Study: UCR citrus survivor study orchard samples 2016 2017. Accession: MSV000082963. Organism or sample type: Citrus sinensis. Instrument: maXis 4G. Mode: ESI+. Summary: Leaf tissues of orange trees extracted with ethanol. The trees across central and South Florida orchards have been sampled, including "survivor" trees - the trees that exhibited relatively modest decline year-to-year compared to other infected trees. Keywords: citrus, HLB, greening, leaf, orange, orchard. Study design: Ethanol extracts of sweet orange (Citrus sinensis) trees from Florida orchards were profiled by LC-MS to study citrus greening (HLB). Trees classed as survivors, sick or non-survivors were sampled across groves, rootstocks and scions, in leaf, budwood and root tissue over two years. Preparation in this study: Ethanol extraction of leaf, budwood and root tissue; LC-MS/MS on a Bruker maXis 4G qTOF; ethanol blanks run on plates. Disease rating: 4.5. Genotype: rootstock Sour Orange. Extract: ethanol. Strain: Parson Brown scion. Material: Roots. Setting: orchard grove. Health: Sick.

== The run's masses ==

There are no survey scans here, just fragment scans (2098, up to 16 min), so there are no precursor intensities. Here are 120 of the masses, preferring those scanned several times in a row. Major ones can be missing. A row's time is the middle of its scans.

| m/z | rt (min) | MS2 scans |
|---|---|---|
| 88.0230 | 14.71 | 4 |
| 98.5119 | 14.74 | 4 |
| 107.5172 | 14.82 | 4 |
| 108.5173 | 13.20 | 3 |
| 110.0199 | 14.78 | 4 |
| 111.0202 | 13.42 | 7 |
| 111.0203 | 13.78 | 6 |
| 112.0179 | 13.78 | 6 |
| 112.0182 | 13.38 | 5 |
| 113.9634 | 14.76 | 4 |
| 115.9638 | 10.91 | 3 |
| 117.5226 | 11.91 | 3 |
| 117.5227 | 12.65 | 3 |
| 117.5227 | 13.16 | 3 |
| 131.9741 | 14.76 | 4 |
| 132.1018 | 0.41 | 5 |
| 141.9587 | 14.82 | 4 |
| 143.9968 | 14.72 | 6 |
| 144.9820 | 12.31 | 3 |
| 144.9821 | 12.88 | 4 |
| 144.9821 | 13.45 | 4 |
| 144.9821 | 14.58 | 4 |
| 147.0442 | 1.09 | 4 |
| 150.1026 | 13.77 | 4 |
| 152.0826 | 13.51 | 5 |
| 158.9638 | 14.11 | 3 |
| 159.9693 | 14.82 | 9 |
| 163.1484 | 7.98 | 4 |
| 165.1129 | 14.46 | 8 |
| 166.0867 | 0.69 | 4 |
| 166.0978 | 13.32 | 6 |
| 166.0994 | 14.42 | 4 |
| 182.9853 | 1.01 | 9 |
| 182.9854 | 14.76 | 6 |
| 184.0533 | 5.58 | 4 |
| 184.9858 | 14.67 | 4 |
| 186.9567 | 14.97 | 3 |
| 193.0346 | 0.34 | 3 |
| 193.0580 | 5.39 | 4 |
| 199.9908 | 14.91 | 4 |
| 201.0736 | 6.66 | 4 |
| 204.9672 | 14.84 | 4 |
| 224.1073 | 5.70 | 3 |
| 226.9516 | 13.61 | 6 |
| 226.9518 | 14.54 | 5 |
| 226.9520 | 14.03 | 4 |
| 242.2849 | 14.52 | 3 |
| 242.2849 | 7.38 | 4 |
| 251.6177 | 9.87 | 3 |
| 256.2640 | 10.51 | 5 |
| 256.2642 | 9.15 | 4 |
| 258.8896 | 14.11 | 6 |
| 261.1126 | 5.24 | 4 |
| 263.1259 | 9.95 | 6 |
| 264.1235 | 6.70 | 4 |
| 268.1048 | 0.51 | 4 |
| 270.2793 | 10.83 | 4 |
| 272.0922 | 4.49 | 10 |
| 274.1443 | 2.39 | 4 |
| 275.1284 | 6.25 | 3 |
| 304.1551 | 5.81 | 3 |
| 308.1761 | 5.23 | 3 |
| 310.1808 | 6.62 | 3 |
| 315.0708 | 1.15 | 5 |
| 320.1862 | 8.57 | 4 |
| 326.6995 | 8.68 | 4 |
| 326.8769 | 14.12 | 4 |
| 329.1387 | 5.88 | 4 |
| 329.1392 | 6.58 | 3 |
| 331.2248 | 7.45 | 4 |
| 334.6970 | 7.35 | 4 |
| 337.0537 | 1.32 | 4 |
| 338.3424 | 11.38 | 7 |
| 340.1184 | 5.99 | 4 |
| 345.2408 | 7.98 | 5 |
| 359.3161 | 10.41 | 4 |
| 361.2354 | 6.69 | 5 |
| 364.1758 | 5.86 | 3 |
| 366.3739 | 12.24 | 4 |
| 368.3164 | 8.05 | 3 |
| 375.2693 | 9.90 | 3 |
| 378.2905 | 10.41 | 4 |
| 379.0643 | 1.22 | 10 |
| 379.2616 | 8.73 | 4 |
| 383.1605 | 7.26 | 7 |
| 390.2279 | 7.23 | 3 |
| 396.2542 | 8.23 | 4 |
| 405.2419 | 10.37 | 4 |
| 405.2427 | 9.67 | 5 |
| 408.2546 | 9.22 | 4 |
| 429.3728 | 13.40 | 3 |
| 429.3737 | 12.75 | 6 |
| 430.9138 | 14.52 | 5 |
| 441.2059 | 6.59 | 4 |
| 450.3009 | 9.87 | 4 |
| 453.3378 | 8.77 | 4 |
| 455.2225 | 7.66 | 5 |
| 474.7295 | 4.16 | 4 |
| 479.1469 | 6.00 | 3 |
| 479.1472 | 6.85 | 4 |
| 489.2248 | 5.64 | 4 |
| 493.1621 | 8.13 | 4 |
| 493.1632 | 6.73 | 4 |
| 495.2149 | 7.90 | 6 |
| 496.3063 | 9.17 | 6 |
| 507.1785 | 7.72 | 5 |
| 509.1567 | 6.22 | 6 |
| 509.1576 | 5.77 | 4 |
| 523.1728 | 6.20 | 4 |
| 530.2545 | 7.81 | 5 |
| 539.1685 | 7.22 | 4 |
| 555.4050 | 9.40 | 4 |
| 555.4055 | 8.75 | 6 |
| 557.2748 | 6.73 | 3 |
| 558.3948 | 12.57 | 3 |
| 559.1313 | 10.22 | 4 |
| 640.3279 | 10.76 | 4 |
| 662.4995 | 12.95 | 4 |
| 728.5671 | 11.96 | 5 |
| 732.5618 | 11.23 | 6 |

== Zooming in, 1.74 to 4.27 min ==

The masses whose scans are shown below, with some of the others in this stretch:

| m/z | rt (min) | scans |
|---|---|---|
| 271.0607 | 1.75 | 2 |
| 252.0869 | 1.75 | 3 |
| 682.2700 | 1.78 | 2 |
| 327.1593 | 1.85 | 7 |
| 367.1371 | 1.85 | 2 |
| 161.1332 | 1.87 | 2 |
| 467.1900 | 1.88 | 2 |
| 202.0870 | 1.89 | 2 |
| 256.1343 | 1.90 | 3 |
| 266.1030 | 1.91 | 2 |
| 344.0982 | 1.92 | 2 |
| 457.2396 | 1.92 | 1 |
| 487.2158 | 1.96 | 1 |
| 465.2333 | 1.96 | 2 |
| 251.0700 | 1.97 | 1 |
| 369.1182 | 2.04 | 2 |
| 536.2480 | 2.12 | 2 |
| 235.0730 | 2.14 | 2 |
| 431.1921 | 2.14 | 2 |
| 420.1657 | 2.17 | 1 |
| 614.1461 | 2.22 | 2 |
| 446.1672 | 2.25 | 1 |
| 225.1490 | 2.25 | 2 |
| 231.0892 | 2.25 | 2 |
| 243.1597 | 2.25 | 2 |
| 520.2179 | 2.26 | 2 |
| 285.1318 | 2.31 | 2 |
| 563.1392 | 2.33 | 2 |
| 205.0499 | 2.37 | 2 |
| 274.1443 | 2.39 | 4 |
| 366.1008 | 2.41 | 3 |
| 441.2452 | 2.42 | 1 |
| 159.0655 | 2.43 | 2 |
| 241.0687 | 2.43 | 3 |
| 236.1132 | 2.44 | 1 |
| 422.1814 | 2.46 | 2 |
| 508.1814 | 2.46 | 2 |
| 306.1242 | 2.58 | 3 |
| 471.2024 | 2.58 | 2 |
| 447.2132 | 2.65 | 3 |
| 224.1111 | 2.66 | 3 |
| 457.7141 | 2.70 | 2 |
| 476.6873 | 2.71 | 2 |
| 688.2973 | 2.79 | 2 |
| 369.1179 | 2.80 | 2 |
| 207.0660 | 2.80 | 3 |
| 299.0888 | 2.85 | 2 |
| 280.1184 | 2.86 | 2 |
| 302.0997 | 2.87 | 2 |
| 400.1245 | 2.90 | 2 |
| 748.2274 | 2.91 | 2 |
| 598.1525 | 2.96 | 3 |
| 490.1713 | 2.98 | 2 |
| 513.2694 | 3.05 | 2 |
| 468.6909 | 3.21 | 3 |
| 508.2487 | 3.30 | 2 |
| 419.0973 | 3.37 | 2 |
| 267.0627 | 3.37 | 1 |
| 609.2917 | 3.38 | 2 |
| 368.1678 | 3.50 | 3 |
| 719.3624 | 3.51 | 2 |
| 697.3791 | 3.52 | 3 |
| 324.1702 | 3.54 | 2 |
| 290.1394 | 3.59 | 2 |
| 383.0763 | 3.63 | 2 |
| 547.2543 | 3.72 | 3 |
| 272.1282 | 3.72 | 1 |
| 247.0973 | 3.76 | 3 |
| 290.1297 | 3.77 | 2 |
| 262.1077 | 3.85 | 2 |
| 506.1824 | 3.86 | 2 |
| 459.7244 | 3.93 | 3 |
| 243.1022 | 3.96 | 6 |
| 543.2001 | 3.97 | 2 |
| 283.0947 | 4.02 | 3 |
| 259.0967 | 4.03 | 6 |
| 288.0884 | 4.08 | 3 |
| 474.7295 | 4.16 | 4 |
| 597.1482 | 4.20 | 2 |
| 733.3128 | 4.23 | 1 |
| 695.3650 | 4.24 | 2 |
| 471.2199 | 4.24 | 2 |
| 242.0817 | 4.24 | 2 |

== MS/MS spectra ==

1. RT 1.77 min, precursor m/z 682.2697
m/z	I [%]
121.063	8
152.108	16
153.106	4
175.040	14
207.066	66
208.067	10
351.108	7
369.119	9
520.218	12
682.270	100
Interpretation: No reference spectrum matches. No formula scored well. Precursor loses C6H10O5 to 520.218. Fragments with one fitting formula: 152.108 C9H14NO+.

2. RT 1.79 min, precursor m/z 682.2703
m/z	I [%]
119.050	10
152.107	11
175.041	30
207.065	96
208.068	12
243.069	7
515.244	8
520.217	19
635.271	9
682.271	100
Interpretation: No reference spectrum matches. No formula scored well. Precursor loses C6H10O5 to 520.217.

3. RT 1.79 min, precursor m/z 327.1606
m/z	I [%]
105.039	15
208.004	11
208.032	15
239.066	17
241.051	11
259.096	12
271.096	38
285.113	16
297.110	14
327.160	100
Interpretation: Tentative composition C20H23O4+. This scan alone may not settle the call.

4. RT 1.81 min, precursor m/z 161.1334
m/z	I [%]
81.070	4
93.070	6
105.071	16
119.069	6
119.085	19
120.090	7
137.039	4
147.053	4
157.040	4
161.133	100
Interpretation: Composition C12H17+; not identified further. This scan alone may not settle the call.
Fragment ions: 161.133 C12H17+ precursor | 119.085 C9H11+ (C3H6 lost) | 105.071 C8H9+ (C4H8 lost) | 93.070 C7H9+ (C5H8 lost) | 81.070 C6H9+ (C6H8 lost)

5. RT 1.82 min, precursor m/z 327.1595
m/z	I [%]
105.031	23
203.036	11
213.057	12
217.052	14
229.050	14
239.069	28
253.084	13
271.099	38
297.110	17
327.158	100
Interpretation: Composition C20H23O4+; not identified further.

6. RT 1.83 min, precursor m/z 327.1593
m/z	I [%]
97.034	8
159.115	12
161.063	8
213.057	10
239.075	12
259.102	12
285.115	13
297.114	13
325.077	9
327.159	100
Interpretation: Tentative composition C20H23O4+.

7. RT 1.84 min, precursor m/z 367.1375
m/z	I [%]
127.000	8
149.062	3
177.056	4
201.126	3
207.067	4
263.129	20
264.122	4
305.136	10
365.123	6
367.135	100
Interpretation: Tentative composition C16H24NaO8+. This scan alone may not settle the call.
Fragment ions: 367.135 C16H24NaO8+ precursor | 305.136 C15H22NaO5+ (CH2O3 lost) | 263.129 C15H19O4+ | 177.056 C10H9O3+ | 127.000 C3H4NaO4+

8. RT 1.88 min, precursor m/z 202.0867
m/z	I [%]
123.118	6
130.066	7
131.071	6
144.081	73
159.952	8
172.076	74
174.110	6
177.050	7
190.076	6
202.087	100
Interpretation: Ion C12H12NO2+, likely [M+H]+ of C12H11NO2; structure open. This scan alone may not settle the call.
Fragment ions: 202.087 C12H12NO2+ precursor | 172.076 C11H10NO+ (CH2O lost) | 144.081 C10H10N+ (C2H2O2 lost) | 130.066 C9H8N+ (C3H4O2 lost)

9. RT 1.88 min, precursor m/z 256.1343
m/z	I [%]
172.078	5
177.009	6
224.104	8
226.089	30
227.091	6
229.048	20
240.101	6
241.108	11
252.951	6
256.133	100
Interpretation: Tentative composition C16H18NO2+.

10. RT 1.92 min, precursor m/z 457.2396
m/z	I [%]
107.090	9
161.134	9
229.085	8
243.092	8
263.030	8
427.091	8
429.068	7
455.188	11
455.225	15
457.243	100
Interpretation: Composition C21H38NaO9+; not identified further. Another ion of the same compound would help confirm this.

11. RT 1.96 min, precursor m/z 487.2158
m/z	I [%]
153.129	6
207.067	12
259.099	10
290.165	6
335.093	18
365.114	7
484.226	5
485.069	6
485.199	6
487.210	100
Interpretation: Tentative composition C21H36NaO11+. Another ion of the same compound would help confirm this.

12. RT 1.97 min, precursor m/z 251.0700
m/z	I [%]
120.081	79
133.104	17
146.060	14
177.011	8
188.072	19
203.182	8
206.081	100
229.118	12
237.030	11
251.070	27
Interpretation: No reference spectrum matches. No formula scored well. Fragments with one fitting formula: 120.081 C8H10N+. Commonly read as 120.081 (phenylalanine immonium), though other structures fit.

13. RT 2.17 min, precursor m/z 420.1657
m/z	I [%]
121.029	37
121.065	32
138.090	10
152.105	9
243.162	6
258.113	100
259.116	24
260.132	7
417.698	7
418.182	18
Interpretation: Ion C21H26NO8+, likely [M+H]+ of C21H25NO8; structure open. Class: Organooxygen compounds.
Fragment ions: 258.113 C15H16NO3+ (C6H10O5 lost) | 138.090 C8H12NO+ | 121.065 C8H9O+ | 121.029 C7H5O2+
Ranked candidates for C21H25NO8 [M+H]+: O=C(NCCc1ccc(O)cc1)c1ccccc1OC1OC(CO)C(O)C(O)C1O (in silico), p=14% | O=C(NCCc1ccc(OC2OC(CO)C(O)C(O)C2O)cc1)c1ccc(O)cc1 (in silico), p=4% | O=C(NCCc1ccc(O)cc1)c1ccc(OC2OC(CO)C(O)C(O)C2O)cc1 (in silico), p=3% | something else, p=79%

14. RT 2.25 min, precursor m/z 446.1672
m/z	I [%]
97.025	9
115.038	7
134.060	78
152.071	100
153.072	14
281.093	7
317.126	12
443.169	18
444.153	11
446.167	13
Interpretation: Ion C19H28NO11+, likely [M+H]+ of C19H27NO11; structure open.
Fragment ions: 446.167 C19H28NO11+ precursor | 152.071 C8H10NO2+ | 134.060 C8H8NO+ | 115.038 C5H7O3+
Ranked candidates for C19H27NO11 [M+H]+: Lucuminamide, NC(=O)C(OC1OC(COC2OCC(O)C(O)C2O)C(O)C(O)C1O)c1ccccc1, p=29% | something else, p=71%

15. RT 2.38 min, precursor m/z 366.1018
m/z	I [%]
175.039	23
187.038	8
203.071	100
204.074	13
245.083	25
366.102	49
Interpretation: Composition C17H20NO6S+; not identified further.
Fragment ions: 366.102 C17H20NO6S+ precursor | 245.083 C11H17O4S+ (C6H3NO2 lost) | 203.071 C12H11O3+ (C5H9NO3S lost) | 187.038 C11H7O3+ (C6H13NO3S lost) | 175.039 C10H7O3+ (C7H13NO3S lost)

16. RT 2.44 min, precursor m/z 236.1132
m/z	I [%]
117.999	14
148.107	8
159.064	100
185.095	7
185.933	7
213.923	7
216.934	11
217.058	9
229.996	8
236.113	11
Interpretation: Likely triacetin, CC(=O)OCC(COC(C)=O)OC(C)=O (C9H14O6, [M+NH4]+). This scan alone may not settle the call.
Fragment ions: 236.113 C9H18NO6+ precursor | 159.064 C7H11O4+ (C2H7NO2 lost)
Ranked candidates for C9H14O6 [M+NH4]+: triacetin, CC(=O)OCC(COC(C)=O)OC(C)=O, p=84% | something else, p=16%

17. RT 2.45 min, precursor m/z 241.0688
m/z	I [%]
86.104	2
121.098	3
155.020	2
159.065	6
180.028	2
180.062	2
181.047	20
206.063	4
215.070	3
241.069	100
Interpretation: Comes out with scan 16, and together they fit one molecule, C9H14O6, as [M+NH4]+ there and [M+Na]+ here. triacetin, CC(=O)OCC(COC(C)=O)OC(C)=O or a close isomer (C9H14O6, [M+Na]+).
Fragment ions: 241.069 C9H14NaO6+ precursor | 181.047 C7H10NaO4+ (C2H4O2 lost) | 159.065 C7H11O4+ (C2H3NaO2 lost)
Ranked candidates for C9H14O6 [M+Na]+: triacetin, CC(=O)OCC(COC(C)=O)OC(C)=O, p=44% | dimethyl 3-acetyloxypentanedioate, COC(=O)CC(CC(=O)OC)OC(C)=O, p=8% | something else, p=48%

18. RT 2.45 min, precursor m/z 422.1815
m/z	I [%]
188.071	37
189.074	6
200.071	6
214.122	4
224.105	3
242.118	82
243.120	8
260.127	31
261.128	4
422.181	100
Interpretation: Ion C21H28NO8+, likely [M+H]+ of C21H27NO8; structure open. Class: Quinolines and derivatives.
Fragment ions: 422.181 C21H28NO8+ precursor | 261.128 C19H17O+ | 260.127 C15H18NO3+ (C6H10O5 lost) | 242.118 C15H16NO2+ (C6H12O6 lost) | 224.105 C15H14NO+ (C6H14O7 lost) | 214.122 C14H16NO+ | 200.071 C12H10NO2+ | 188.071 C11H10NO2+

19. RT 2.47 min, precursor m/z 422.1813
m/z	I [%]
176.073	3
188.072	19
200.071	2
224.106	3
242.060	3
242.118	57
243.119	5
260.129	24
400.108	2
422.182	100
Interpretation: Ion C21H28NO8+, likely [M+H]+ of C21H27NO8; structure open. Class: Quinolines and derivatives.
Fragment ions: 422.182 C21H28NO8+ precursor | 260.129 C15H18NO3+ (C6H10O5 lost) | 242.118 C15H16NO2+ (C6H12O6 lost) | 224.106 C15H14NO+ (C6H14O7 lost) | 188.072 C11H10NO2+

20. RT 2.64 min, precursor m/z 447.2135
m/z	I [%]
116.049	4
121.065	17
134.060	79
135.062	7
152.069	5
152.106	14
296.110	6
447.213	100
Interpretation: Ion C23H31N2O7+, likely [M+H]+ of C23H30N2O7; structure open. Class: Benzene and substituted derivatives.
Fragment ions: 447.213 C23H31N2O7+ precursor | 296.110 C14H18NO6+ (C9H13NO lost) | 152.106 C9H14NO+ | 152.069 C8H10NO2+ | 134.060 C8H8NO+ | 121.065 C8H9O+ | 116.049 C8H6N+
Ranked candidates for C23H30N2O7 [M+H]+: CNCCc1ccc(OC2OC(COC(=O)c3ccccc3NC)C(O)C(O)C2O)cc1 (in silico), p=18% | something else, p=82%

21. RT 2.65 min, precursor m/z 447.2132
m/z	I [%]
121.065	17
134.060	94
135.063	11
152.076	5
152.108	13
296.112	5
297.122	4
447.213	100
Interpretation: Ion C23H31N2O7+, likely [M+H]+ of C23H30N2O7; structure open. Class: Benzene and substituted derivatives.
Fragment ions: 447.213 C23H31N2O7+ precursor | 297.122 C17H17N2O3+ (C6H14O4 lost) | 296.112 C14H18NO6+ (C9H13NO lost) | 134.060 C8H8NO+ | 121.065 C8H9O+
Ranked candidates for C23H30N2O7 [M+H]+: CNCCc1ccc(OC2OC(COC(=O)c3ccccc3NC)C(O)C(O)C2O)cc1 (in silico), p=18% | something else, p=82%

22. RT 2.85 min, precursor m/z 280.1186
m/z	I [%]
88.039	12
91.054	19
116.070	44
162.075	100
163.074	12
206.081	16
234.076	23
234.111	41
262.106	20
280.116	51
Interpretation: Composition C14H18NO5+; not identified further. Class: Carboxylic acids and derivatives.
Fragment ions: 280.116 C14H18NO5+ precursor | 262.106 C14H16NO4+ (H2O lost) | 234.111 C13H16NO3+ (CH2O2 lost) | 234.076 C12H12NO4+ (C2H6O lost) | 206.081 C11H12NO3+ (C3H6O2 lost) | 163.074 C10H11O2+ (C4H7NO3 lost) | 162.075 C6H12NO4+ (C8H6O lost) | 116.070 C5H10NO2+ (C9H8O3 lost) | 91.054 C7H7+ (C7H11NO5 lost) | 88.039 C3H6NO2+ (C11H12O3 lost)

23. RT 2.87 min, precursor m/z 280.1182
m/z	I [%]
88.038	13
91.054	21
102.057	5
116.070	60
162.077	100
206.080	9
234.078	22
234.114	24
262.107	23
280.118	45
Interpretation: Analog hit: N-Phenylacetylglutamic acid | O=C(O)CCC(NC(=O)Cc1ccccc1)C(=O)O | [M+H]+ | delta +14.0157 | +CH2. Ion C14H18NO5+, neutral C14H17NO5. Treat the relationship as a lead only.
Fragment ions: 280.118 C14H18NO5+ precursor | 262.107 C14H16NO4+ (H2O lost) | 234.114 C13H16NO3+ (CH2O2 lost) | 206.080 C11H12NO3+ (C3H6O2 lost) | 162.077 C6H12NO4+ (C8H6O lost) | 116.070 C5H10NO2+ (C9H8O3 lost) | 91.054 C7H7+ (C7H11NO5 lost) | 88.038 C3H6NO2+ (C11H12O3 lost)

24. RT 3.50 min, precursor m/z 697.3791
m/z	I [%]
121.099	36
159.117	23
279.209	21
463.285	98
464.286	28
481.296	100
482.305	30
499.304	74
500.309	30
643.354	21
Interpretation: Ion C36H57O13+, likely [M+H]+ of C36H56O13; structure open.
Fragment ions: 499.304 C30H43O6+ (C6H14O7 lost) | 481.296 C23H45O10+ | 463.285 C23H43O9+ | 279.209 C21H27+ | 159.117 C12H15+

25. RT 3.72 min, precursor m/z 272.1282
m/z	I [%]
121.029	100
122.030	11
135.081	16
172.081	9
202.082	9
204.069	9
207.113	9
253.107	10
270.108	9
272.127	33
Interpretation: Tentative composition C16H18NO3+.
Fragment ions: 272.127 C16H18NO3+ precursor | 135.081 C9H11O+ (C7H7NO2 lost) | 121.029 C7H5O2+ (C9H13NO lost)

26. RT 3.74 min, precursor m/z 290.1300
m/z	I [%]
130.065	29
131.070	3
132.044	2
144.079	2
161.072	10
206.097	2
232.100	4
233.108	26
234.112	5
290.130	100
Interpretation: Ion C18H16N3O+, likely [M+H]+ of C18H15N3O; structure open.
Fragment ions: 290.130 C18H16N3O+ precursor | 233.108 C16H13N2+ (C2H3NO lost) | 206.097 C15H12N+ (C3H4N2O lost) | 161.072 C9H9N2O+ (C9H7N lost) | 144.079 C10H10N+ (C8H6N2O lost) | 132.044 C8H6NO+ (C10H10N2 lost) | 130.065 C9H8N+ (C9H8N2O lost)

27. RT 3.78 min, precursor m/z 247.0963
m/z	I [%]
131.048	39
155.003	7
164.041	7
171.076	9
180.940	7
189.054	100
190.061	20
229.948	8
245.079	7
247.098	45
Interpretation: Composition C14H15O4+; not identified further.
Fragment ions: 247.098 C14H15O4+ precursor | 189.054 C11H9O3+ (C3H6O lost) | 131.048 C9H7O+ (C5H8O3 lost)

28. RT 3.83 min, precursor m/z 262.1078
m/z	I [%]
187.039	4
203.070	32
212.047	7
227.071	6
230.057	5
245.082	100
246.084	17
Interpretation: Composition C14H16NO4+; not identified further.
Fragment ions: 245.082 C14H13O4+ (NH3 lost) | 227.071 C14H11O3+ (H2O + NH3 lost) | 203.070 C12H11O3+ (C2H5NO lost) | 187.039 C11H7O3+ (C3H9NO lost)

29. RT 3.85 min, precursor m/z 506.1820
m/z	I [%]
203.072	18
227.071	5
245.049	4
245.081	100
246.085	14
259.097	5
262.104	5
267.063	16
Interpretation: Tentative composition C28H28NO8+. Another ion of the same compound would help confirm this.
Fragment ions: 267.063 C16H11O4+ | 259.097 C15H15O4+ | 245.081 C14H13O4+ | 227.071 C14H11O3+

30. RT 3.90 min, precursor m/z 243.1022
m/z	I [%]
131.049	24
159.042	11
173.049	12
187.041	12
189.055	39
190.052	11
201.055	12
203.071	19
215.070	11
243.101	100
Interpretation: Composition C15H15O3+; not identified further. Class: Coumarins and derivatives.
Fragment ions: 243.101 C15H15O3+ precursor | 215.070 C13H11O3+ (C2H4 lost) | 203.071 C12H11O3+ (C3H4 lost) | 201.055 C12H9O3+ (C3H6 lost) | 189.055 C11H9O3+ (C4H6 lost) | 159.042 C10H7O2+ (C5H8O lost) | 131.049 C9H7O+ (C6H8O2 lost)
Ranked candidates: Micromarin F, COc1ccc2ccc(=O)oc2c1CC=C(C)CO as [M+H-H2O]+, p=13% | Meranzin, COc1ccc2ccc(=O)oc2c1CC(O)C(C)(C)O as [M+H-2H2O]+, p=8% | Auraptenol, C=C(C)C(O)Cc1c(OC)ccc2ccc(=O)oc12 as [M+H-H2O]+, p=5% | something else, p=74%

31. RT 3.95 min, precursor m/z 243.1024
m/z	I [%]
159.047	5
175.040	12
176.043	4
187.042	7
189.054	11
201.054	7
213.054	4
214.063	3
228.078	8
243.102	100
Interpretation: Composition C15H15O3+; not identified further. Class: Coumarins and derivatives.
Fragment ions: 243.102 C15H15O3+ precursor | 213.054 C13H9O3+ (C2H6 lost) | 201.054 C12H9O3+ (C3H6 lost) | 189.054 C11H9O3+ (C4H6 lost) | 175.040 C10H7O3+ (C5H8 lost)

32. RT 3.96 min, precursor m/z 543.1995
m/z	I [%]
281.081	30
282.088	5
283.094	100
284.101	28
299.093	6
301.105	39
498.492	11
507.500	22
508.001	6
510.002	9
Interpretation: Composition C30H32NaO8+; not identified further.
Fragment ions: 299.093 C17H15O5+ | 281.081 C17H13O4+

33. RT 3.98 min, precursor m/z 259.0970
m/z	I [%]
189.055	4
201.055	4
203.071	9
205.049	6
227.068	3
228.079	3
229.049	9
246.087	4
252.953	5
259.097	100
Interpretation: Composition C15H15O4+; not identified further.
Fragment ions: 259.097 C15H15O4+ precursor | 229.049 C13H9O4+ (C2H6 lost) | 205.049 C11H9O4+ (C4H6 lost) | 203.071 C12H11O3+ (C3H4O lost) | 201.055 C12H9O3+ (C3H6O lost) | 189.055 C11H9O3+ (C4H6O lost)
Ranked candidates for C15H14O4 [M+H]+: C=C(C)C1OC1c1cc2ccc(=O)oc2cc1OC, p=7% | 4-methoxy-8,8-dimethylpyrano[2,3-f]chromen-2-one, COc1cc(=O)oc2c3c(ccc12)OC(C)(C)C=C3, p=6% | 5-Methoxyseselin, COc1cc2c(c3oc(=O)ccc13)C=CC(C)(C)O2, p=4% | something else, p=83%

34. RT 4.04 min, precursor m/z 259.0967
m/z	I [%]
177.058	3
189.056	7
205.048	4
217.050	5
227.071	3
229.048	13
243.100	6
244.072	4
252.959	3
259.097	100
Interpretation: Composition C15H15O4+; not identified further.
Fragment ions: 259.097 C15H15O4+ precursor | 229.048 C13H9O4+ (C2H6 lost) | 227.071 C14H11O3+ (CH4O lost) | 217.050 C12H9O4+ (C3H6 lost) | 205.048 C11H9O4+ (C4H6 lost) | 189.056 C11H9O3+ (C4H6O lost)

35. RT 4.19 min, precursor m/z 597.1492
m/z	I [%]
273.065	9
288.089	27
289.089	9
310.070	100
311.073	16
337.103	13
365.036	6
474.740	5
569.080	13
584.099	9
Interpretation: Composition C30H26N2NaO10+; not identified further.
Fragment ions: 365.036 C16H10N2NaO7+

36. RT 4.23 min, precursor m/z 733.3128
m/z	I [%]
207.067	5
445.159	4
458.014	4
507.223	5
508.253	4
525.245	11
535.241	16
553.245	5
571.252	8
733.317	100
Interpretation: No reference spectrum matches. Formula candidates: C43H45N2O9+, score 0.46. Precursor loses C6H12O6 to 553.245.

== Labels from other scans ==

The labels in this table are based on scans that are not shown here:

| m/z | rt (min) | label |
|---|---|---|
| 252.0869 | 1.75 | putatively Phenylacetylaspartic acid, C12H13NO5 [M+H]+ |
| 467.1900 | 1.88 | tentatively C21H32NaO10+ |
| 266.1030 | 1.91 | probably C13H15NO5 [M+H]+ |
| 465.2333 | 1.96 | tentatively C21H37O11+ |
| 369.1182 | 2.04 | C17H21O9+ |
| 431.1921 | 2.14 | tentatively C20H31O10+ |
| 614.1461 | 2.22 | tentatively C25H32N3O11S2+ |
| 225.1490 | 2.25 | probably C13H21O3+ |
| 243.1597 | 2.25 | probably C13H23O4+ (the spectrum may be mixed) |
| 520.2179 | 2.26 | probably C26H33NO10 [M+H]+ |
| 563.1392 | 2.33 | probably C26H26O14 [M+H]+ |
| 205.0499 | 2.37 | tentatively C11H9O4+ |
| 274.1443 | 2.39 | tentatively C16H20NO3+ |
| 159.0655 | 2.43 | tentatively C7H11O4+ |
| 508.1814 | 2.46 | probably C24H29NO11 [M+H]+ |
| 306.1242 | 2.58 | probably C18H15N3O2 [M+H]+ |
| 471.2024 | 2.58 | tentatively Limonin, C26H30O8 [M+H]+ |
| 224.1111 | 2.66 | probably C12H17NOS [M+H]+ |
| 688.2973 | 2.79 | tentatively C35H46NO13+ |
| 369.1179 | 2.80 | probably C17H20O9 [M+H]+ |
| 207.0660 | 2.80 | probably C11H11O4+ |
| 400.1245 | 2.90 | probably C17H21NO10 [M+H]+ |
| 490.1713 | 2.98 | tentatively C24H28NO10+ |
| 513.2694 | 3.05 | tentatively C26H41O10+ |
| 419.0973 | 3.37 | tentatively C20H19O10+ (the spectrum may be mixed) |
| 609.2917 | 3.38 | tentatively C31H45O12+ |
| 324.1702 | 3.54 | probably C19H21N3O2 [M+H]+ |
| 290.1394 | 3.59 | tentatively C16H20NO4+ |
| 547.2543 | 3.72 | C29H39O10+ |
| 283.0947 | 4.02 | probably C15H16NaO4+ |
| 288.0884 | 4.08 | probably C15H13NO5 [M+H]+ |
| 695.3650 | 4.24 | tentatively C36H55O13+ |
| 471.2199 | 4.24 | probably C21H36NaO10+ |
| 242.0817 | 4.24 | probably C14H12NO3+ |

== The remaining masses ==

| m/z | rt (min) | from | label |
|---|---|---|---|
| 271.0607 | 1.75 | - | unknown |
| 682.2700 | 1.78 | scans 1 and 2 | unknown |
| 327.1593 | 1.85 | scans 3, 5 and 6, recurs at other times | tentatively C20H23O4+ (perhaps background, or a peak's tail) |
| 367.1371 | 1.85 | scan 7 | tentatively C16H24NaO8+ |
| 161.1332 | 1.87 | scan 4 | probably C12H17+ |
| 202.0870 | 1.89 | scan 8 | probably C12H11NO2 [M+H]+ |
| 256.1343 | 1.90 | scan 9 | tentatively C16H18NO2+ |
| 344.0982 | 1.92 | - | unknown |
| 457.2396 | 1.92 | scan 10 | probably C21H38NaO9+ |
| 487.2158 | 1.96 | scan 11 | tentatively C21H36NaO11+ |
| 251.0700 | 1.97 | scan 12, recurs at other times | unknown (perhaps background, or a peak's tail) |
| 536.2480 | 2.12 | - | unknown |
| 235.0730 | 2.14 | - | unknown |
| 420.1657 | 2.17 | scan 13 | probably C21H25NO8 [M+H]+ |
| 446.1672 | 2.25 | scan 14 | probably C19H27NO11 [M+H]+ |
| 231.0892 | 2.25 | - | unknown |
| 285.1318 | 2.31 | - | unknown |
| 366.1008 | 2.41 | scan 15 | C17H20NO6S+ |
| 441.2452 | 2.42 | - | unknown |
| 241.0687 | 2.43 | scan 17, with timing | probably [M+Na]+ of the molecule that gives 236.1132 (likely triacetin) |
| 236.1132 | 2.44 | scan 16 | likely triacetin, C9H14O6 [M+NH4]+ |
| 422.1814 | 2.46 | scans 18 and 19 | probably C21H27NO8 [M+H]+ |
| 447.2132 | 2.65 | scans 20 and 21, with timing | probably C23H30N2O7 [M+H]+, though it may just be [2M+H]+ of the molecule that gives 224.1111 (C12H17NOS) |
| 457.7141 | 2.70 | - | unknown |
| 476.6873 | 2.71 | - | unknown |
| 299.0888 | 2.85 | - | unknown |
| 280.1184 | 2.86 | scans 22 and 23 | probably C14H17NO5 [M+H]+ |
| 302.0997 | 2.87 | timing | probably [M+Na]+ of the molecule that gives 280.1184 (C14H17NO5) |
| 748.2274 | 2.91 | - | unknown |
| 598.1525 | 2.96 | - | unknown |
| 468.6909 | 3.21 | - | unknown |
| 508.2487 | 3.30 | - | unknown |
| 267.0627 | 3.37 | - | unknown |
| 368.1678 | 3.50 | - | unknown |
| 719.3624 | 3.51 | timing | probably [M+Na]+ of the molecule that gives 697.3791 (C36H56O13) |
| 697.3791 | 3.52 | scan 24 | probably C36H56O13 [M+H]+ |
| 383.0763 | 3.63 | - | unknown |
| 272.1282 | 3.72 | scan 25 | tentatively C16H18NO3+ |
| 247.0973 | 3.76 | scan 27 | C14H15O4+ |
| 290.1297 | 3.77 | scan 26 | probably C18H15N3O [M+H]+ |
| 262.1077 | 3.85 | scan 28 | C14H16NO4+ |
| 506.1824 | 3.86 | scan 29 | tentatively C28H28NO8+ |
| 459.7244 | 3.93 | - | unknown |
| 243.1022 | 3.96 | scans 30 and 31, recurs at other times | C15H15O3+ (perhaps background, or a peak's tail) |
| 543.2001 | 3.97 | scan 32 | C30H32NaO8+ |
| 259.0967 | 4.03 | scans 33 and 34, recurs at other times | C15H15O4+ (perhaps background, or a peak's tail) |
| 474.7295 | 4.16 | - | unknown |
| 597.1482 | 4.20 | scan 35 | C30H26N2NaO10+ |
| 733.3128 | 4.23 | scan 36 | unknown |

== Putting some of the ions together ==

- At 2.44 min, 2 masses probably come from one molecule, likely triacetin (C9H14O6): 236.1132 [M+NH4]+ and 241.0687 [M+Na]+.
- At 2.86 min, 2 masses probably come from one molecule, C14H17NO5: 280.1184 [M+H]+ and 302.0997 [M+Na]+.
- At 3.52 min, 2 masses probably come from one molecule, C36H56O13: 697.3791 [M+H]+ and 719.3624 [M+Na]+.